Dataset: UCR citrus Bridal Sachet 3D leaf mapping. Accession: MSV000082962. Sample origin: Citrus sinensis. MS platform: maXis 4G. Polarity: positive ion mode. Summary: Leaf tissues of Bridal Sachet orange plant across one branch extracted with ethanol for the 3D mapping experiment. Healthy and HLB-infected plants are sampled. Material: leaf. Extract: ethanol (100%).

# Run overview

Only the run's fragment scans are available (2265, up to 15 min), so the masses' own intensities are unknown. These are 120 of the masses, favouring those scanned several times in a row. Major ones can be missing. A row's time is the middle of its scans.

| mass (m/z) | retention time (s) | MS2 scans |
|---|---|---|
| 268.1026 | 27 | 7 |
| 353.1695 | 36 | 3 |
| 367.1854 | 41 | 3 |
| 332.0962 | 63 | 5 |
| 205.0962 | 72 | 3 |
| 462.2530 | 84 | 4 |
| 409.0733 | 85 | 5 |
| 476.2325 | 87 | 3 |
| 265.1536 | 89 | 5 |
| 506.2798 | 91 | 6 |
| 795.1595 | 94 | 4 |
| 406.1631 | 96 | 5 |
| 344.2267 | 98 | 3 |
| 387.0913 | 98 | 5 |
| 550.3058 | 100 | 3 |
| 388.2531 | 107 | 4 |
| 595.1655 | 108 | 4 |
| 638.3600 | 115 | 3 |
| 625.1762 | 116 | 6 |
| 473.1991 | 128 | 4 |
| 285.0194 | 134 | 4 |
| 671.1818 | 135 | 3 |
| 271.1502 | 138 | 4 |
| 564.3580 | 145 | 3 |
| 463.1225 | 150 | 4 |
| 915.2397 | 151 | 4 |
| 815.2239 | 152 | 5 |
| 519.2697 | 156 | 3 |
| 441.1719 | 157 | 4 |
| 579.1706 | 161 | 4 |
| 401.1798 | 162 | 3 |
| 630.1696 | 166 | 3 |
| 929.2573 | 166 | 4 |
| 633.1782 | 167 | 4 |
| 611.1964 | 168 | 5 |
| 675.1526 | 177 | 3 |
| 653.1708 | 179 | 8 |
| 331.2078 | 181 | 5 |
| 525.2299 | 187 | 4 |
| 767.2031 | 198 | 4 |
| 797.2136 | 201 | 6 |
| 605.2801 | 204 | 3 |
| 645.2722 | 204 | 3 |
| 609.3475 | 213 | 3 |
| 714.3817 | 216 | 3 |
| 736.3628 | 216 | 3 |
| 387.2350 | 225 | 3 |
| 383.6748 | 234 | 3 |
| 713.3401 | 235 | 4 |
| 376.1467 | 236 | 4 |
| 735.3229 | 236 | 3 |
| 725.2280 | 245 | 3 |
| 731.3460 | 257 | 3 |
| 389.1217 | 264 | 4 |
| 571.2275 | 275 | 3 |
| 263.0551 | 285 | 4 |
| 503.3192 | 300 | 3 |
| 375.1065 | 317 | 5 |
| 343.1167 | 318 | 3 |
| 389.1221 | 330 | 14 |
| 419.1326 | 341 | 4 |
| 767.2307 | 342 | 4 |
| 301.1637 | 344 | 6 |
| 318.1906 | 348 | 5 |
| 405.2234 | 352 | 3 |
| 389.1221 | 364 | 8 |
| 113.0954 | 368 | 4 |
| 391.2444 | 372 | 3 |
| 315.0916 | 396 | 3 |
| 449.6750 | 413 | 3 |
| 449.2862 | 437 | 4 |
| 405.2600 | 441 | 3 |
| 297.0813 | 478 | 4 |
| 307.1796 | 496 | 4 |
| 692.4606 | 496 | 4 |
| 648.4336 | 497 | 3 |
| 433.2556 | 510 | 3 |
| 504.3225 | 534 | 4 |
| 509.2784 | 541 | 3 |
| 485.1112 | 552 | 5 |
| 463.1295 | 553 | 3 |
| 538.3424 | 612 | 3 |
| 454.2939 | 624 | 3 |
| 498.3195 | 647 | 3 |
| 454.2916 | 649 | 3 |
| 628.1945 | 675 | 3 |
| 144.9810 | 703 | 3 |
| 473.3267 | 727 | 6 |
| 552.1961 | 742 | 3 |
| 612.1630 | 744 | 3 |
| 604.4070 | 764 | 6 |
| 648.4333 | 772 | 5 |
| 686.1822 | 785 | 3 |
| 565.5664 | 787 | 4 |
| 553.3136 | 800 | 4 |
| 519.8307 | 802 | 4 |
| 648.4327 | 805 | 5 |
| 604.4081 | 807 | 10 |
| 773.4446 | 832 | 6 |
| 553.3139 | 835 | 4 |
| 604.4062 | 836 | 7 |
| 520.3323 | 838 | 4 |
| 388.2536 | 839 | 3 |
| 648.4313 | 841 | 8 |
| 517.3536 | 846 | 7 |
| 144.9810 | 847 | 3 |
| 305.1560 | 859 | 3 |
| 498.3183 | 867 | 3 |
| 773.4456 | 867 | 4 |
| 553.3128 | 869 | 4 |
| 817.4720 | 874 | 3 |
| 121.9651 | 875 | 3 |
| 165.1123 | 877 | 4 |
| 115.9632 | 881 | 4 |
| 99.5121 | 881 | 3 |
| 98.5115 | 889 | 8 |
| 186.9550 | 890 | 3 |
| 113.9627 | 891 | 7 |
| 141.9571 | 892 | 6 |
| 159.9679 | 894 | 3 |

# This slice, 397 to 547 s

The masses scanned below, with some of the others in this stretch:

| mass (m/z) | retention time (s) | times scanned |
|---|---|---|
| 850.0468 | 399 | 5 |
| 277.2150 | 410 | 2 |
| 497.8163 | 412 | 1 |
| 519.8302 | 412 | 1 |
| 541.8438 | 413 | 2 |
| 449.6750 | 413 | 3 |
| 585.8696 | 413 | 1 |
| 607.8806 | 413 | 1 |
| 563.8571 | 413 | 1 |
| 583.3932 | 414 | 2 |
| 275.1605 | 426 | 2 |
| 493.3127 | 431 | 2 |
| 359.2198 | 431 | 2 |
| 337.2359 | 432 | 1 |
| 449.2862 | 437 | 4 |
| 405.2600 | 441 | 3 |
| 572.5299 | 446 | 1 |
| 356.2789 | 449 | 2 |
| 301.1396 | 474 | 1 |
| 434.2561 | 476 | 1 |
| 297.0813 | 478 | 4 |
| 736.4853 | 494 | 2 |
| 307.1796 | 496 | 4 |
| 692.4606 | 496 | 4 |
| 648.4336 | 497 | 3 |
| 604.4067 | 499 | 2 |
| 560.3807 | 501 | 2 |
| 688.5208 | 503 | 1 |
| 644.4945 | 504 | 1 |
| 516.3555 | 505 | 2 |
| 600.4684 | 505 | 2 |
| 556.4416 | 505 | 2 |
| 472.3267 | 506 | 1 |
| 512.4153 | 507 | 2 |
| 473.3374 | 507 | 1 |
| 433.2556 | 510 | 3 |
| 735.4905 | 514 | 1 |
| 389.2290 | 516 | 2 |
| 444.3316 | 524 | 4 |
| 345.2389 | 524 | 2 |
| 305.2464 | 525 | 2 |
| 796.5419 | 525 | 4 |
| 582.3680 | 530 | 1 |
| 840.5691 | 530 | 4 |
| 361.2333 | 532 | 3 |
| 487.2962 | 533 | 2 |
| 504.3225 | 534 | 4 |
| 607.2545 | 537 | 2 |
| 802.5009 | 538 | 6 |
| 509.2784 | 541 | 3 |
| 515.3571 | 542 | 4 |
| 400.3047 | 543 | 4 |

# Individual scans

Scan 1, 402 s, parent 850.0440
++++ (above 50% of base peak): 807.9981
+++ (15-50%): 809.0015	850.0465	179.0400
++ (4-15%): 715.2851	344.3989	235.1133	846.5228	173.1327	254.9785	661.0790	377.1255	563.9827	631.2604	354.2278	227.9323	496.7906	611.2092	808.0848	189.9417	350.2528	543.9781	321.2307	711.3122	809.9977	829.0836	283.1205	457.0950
Precursor loses C3H6 to 807.9981. Small ions: 173.1327 C13H17+.

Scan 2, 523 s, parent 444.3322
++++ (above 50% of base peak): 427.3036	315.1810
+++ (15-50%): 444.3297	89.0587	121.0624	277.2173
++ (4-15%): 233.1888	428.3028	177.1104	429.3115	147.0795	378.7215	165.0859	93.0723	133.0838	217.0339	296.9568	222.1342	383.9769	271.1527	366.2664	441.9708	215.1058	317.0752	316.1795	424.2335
[M+NH4]+ of C24H42O6, probably CC(C)(C)CC(C)(C)c1ccc(OCCOCCOCCOCCOCCO)cc1. (p = 0.72). Class: Benzene and substituted derivatives. A better scan would help confirm this.
Annotated peaks: 444.3297 C24H46NO6+ (precursor); 427.3036 C24H43O6+ (NH3 lost); 271.1527 C14H23O5+; 233.1888 C16H25O+ from *CCOc1ccc(C(C)(C)CC(C)(C)C)cc1; 215.1058 C14H15O2+; 147.0795 C10H11O+
Structure candidates for C24H42O6 [M+NH4]+, most likely first: CC(C)(C)CC(C)(C)c1ccc(OCCOCCOCCOCCOCCO)cc1 0.72; something else 0.28

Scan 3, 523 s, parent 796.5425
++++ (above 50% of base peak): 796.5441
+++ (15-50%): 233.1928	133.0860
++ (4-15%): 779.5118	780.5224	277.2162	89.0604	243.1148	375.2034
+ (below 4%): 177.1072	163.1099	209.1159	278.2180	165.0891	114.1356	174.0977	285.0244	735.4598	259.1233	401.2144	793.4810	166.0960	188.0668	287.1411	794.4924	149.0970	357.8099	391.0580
Ion formula probably C40H78NO14+. A better scan would help confirm this. (p = 0.68).
Annotated peaks: 796.5441 C40H78NO14+ (precursor); 779.5118 C40H75O14+ (NH3 lost); 401.2144 C20H33O8+; 375.2034 C21H29NO5+•; 287.1411 C21H19O+; 285.0244 C11H9O9+; 277.2162 C18H29O2+; 243.1148 C19H15+; 209.1159 C12H17O3+; 133.0860 C6H13O3+
Structure candidates for C40H74O14 [M+NH4]+, most likely first: CCCCCCCCc1ccc(OCCOCCOCCOCCOCCOCCOCCOCCOCCOCCOCCOCCOCCO)cc1 0.09; Triton X-100.13, CC(C)(C)CC(C)(C)c1ccc(OCCOCCOCCOCCOCCOCCOCCOCCOCCOCCOCCOCCOCCO)cc1 0.08; something else 0.83

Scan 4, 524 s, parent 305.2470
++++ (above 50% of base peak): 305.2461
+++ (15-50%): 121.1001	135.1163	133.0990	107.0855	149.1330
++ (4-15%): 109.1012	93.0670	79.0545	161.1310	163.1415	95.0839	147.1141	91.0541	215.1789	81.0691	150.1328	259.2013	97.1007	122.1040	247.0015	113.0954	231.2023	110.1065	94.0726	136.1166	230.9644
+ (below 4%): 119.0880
Composition C20H33O2+; not identified further.

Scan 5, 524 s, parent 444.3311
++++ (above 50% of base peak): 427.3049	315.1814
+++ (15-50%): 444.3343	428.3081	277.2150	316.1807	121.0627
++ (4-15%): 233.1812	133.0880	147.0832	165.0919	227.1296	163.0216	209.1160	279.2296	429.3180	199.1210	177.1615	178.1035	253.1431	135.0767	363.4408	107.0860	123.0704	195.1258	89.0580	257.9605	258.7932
Composition C24H46NO6+; not identified further. A better scan would help confirm this.

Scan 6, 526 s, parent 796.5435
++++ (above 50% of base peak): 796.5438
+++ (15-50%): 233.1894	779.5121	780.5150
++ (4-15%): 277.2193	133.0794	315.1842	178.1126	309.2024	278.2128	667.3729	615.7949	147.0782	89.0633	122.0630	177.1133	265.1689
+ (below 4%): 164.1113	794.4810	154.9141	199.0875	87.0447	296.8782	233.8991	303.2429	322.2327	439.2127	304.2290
Ion formula probably C40H78NO14+. A better scan would help confirm this.

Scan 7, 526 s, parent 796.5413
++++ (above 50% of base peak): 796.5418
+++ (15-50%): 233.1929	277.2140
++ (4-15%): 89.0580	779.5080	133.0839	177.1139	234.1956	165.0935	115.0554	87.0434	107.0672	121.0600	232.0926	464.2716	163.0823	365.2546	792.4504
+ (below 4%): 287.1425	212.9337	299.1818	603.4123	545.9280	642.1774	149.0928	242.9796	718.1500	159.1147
Ion formula probably C40H78NO14+. A better scan would help confirm this.

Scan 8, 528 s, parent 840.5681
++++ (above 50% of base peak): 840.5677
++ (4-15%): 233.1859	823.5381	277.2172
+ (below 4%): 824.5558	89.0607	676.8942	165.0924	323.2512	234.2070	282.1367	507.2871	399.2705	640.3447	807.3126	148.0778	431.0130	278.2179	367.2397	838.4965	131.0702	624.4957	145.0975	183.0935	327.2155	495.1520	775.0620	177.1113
Precursor loses NH3 to 823.5381. Small ions: 131.0702 C6H11O3+.

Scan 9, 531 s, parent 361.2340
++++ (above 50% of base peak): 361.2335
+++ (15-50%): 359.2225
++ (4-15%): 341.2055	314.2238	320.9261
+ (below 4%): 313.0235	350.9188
Ion formula probably C22H33O4+. A better scan would help confirm this.

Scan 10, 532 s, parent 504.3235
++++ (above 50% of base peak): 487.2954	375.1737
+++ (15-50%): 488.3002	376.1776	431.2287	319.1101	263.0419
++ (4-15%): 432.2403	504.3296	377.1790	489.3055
Ion formula probably C31H42N3O3+. A better scan would help confirm this.

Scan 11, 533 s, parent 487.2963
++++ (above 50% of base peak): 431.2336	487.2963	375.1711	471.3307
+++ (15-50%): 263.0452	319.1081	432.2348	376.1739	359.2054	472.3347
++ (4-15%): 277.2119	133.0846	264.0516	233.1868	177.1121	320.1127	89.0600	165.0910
Likely formula C29H43O4P ([M+H]+, ion C29H44O4P+). (p = 0.73). Class: Organic phosphoric acids and derivatives.
Annotated peaks: 487.2963 C29H44O4P+ (precursor); 431.2336 C25H36O4P+ (C4H8 lost); 375.1711 C21H28O4P+; 319.1081 C17H20O4P+; 263.0452 C13H12O4P+
Structure candidates for C29H43O4P [M+H]+, most likely first: CC(C)(C)c1cc2c(c(C(C)(C)C)c1)OP(=O)(O)Oc1c(cc(C(C)(C)C)cc1C(C)(C)C)C2 0.41; CC(C)(C)c1cc(C(C)(C)C)c2cc1Cc1cc(c(C(C)(C)C)cc1C(C)(C)C)OP(=O)(O)O2 0.07; COP1(=O)Oc2c(cc(C(C)(C)C)cc2C(C)(C)C)-c2cc(C(C)(C)C)cc(C(C)(C)C)c2O1 0.05; CC(C)(C)c1cc2c(cc1C(C)(C)C)OP(=O)(O)Oc1cc(C(C)(C)C)c(C(C)(C)C)cc1C2 0.04; CC(C)(C)c1cc2c(c(C(C)(C)C)c1)Cc1c(cc(C(C)(C)C)cc1C(C)(C)C)OP(=O)(O)O2 0.03; something else 0.40

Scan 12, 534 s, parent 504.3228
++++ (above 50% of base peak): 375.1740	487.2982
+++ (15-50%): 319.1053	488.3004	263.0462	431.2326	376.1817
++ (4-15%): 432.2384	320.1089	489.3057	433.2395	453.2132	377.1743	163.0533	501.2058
Elutes with scan 11, and together they fit one molecule, C29H43O4P, as [M+H]+ there and [M+NH4]+ here. Without that clue: Ion formula probably C31H42N3O3+. A better scan would help confirm this.

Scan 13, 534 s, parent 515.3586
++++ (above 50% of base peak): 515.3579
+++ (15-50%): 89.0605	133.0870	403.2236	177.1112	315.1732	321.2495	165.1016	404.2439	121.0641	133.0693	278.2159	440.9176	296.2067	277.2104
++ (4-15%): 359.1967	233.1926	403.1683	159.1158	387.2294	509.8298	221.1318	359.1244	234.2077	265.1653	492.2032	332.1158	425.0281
Ion formula probably C28H51O8+. A better scan would help confirm this.

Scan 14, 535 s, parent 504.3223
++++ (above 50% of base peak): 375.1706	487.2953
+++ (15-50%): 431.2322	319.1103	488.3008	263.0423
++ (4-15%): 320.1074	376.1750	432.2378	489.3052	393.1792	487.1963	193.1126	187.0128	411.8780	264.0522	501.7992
Appears at about the same time as scan 11, and the two masses fit one molecule, C29H43O4P, as [M+H]+ there and [M+NH4]+ here. Without that clue: Ion formula probably C31H42N3O3+. A better scan would help confirm this. (p = 0.68).
Annotated peaks: 487.2953 C31H39N2O3+ (NH3 lost); 431.2322 C27H31N2O3+ (C4H11N lost); 375.1706 C23H23N2O3+

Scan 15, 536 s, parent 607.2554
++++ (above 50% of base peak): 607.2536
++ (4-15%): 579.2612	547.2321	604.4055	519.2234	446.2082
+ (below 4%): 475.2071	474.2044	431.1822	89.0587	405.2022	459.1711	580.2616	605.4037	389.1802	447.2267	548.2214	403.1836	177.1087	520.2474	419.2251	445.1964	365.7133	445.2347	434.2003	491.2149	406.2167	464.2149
Ion formula probably C35H35N4O6+. A better scan would help confirm this. (p = 0.72).
Annotated peaks: 607.2536 C35H35N4O6+ (precursor); 579.2612 C34H35N4O5+ (CO lost); 547.2321 C33H31N4O4+ (C2H4O2 lost); 520.2474 C34H34NO4+ (CHN3O2 lost); 491.2149 C28H31N2O6+; 475.2071 C29H31O6+; 474.2044 C32H28NO3+; 464.2149 C26H30N3O5+; 447.2267 C27H31N2O4+; 445.1964 C26H27N3O4+•; 406.2167 C29H28NO+; 403.1836 C21H27N2O6+; 389.1802 C19H25N4O5+

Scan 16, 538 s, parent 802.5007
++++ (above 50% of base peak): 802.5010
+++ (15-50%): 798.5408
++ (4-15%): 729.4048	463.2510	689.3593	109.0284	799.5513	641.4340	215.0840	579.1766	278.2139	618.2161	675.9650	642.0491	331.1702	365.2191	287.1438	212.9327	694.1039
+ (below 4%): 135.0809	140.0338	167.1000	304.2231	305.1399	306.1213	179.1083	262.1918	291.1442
Small ions: 140.0338 C6H6NO3+, 109.0284 C6H5O2+.

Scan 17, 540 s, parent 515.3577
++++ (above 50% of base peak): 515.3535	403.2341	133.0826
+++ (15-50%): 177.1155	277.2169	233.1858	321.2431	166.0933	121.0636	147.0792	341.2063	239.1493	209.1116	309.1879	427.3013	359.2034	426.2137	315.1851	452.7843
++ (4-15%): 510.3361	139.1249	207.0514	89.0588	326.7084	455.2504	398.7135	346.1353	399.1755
Ion formula probably C28H51O8+. A better scan would help confirm this. Much of the strong signal is not assigned to this ion.

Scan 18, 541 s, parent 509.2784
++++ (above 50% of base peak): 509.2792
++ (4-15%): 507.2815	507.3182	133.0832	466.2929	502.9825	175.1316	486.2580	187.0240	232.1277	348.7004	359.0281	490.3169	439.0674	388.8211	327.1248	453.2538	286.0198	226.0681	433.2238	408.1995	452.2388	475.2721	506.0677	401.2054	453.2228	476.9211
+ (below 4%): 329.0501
Ion formula probably C29H43NaO4P+. This ion alone may not settle the call.

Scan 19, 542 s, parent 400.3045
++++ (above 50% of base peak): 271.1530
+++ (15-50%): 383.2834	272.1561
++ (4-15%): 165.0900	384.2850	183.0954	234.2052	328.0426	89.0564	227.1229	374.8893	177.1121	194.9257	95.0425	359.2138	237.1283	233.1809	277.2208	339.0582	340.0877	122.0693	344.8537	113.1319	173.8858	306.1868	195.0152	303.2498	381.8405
Ion formula probably C22H42NO5+. (p = 0.83).
Annotated peaks: 271.1530 C14H23O5+; 234.2052 C12H28NO3+; 165.0900 C10H13O2+; 113.1319 C8H17+
Structure candidates for C22H38O5 [M+NH4]+, most likely first: Triton X-45(n=4), CC(C)(C)CC(C)(C)c1ccc(OCCOCCOCCOCCO)cc1 0.21; CCCCCC(C)(C)c1ccc(OCCOCCOCCOCCO)cc1 0.05; something else 0.74

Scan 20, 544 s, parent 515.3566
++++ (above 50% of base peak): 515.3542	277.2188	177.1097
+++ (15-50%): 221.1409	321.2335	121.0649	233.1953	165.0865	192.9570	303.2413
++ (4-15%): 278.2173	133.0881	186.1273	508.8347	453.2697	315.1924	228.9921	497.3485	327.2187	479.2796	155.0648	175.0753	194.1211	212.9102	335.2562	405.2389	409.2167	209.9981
Ion formula probably C28H51O8+. A better scan would help confirm this. Much of the strong signal is not assigned to this ion.

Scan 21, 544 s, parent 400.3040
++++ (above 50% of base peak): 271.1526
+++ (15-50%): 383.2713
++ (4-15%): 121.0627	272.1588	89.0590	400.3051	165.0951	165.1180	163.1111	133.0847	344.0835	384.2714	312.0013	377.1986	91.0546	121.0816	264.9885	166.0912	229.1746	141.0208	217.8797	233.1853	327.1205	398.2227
Tentatively Triton X-45(n=4), CC(C)(C)CC(C)(C)c1ccc(OCCOCCOCCOCCO)cc1 (C22H38O5, [M+NH4]+). (p = 0.52). Class: Benzene and substituted derivatives. A better scan would help confirm this.
Annotated peaks: 400.3051 C22H42NO5+ (precursor); 384.2714 C21H38NO5+ (CH4 lost); 271.1526 C14H23O5+; 163.1111 C11H15O+; 91.0546 C7H7+
Structure candidates for C22H38O5 [M+NH4]+, most likely first: Triton X-45(n=4), CC(C)(C)CC(C)(C)c1ccc(OCCOCCOCCOCCO)cc1 0.52; something else 0.48

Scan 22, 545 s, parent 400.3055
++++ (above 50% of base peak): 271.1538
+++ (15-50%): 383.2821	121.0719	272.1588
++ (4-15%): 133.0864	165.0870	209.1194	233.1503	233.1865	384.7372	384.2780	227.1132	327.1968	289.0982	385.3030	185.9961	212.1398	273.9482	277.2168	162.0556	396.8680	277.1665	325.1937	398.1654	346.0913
Tentatively Triton X-45(n=4), CC(C)(C)CC(C)(C)c1ccc(OCCOCCOCCOCCO)cc1 (C22H38O5, [M+NH4]+). (p = 0.52). Class: Benzene and substituted derivatives. A better scan would help confirm this.
Annotated peaks: 271.1538 C14H23O5+
Structure candidates for C22H38O5 [M+NH4]+, most likely first: Triton X-45(n=4), CC(C)(C)CC(C)(C)c1ccc(OCCOCCOCCOCCO)cc1 0.52; something else 0.48

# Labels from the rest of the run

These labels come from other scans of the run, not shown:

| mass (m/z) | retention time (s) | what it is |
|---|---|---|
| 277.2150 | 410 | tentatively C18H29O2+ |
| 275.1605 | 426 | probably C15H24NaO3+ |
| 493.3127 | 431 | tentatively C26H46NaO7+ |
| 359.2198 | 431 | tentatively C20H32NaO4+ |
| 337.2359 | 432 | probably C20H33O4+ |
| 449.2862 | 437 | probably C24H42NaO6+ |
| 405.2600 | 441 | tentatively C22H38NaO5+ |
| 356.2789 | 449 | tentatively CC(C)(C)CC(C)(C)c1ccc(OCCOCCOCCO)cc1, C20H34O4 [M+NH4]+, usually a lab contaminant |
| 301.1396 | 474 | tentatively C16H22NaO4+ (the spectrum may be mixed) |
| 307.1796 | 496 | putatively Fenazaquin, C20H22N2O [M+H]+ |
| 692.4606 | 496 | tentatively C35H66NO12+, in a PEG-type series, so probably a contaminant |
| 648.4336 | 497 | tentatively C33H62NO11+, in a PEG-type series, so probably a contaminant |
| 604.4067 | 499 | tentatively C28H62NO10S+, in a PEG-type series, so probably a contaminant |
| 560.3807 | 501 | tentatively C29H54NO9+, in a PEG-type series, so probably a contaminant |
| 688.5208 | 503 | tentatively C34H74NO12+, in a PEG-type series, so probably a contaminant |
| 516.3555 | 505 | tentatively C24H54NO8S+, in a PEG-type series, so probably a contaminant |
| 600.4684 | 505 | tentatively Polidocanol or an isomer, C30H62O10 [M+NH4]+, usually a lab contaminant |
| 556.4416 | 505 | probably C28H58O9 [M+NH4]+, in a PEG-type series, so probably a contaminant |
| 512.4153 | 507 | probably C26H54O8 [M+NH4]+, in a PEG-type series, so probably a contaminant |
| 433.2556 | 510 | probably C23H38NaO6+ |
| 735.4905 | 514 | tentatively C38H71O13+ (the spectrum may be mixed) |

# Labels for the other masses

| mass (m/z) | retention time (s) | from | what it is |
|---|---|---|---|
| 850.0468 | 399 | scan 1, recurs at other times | unassigned (perhaps background, or a peak's tail) |
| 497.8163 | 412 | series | probably an ethoxylated polymer, in a series 44.026 Da apart in neutral mass |
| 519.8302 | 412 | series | probably an ethoxylated polymer, in a series 44.026 Da apart in neutral mass |
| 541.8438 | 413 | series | probably an ethoxylated polymer, in a series 44.026 Da apart in neutral mass |
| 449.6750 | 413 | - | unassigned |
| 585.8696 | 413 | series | probably an ethoxylated polymer, in a series 44.026 Da apart in neutral mass |
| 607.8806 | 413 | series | probably an ethoxylated polymer, in a series 44.026 Da apart in neutral mass |
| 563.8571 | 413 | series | probably an ethoxylated polymer, in a series 44.026 Da apart in neutral mass |
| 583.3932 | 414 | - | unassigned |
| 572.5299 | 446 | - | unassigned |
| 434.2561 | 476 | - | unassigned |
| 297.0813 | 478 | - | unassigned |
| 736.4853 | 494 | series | probably an ethoxylated polymer, in a series 44.026 Da apart in neutral mass |
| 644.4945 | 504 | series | probably an ethoxylated polymer, in a series 44.026 Da apart in neutral mass |
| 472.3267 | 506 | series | probably an ethoxylated polymer, in a series 44.026 Da apart in neutral mass |
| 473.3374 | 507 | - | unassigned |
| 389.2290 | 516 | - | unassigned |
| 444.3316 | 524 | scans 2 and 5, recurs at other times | likely CC(C)(C)CC(C)(C)c1ccc(OCCOCCOCCOCCOCCO)cc1, C24H42O6 [M+NH4]+, usually a lab contaminant (perhaps background, or a peak's tail) |
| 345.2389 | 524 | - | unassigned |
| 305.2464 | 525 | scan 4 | probably C20H33O2+ |
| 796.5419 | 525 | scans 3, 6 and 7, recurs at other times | tentatively C40H78NO14+ (perhaps background, or a peak's tail) |
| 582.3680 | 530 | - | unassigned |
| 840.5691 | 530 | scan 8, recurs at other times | unassigned (perhaps background, or a peak's tail) |
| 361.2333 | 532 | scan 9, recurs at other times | tentatively C22H33O4+ (perhaps background, or a peak's tail) |
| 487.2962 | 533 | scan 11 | probably C29H43O4P [M+H]+ |
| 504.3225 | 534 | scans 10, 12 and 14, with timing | tentatively C31H42N3O3+, though it may just be [M+NH4]+ of the molecule that gives 487.2962 (C29H43O4P) |
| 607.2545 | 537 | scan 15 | tentatively C35H35N4O6+ |
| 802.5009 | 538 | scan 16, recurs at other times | unassigned (perhaps background, or a peak's tail) |
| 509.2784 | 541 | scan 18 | tentatively C29H43NaO4P+ |
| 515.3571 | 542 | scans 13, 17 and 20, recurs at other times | tentatively C28H51O8+ (perhaps background, or a peak's tail) |
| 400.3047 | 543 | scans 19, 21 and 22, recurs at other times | tentatively Triton X-45(n=4), C22H38O5 [M+NH4]+, usually a lab contaminant (perhaps background, or a peak's tail) |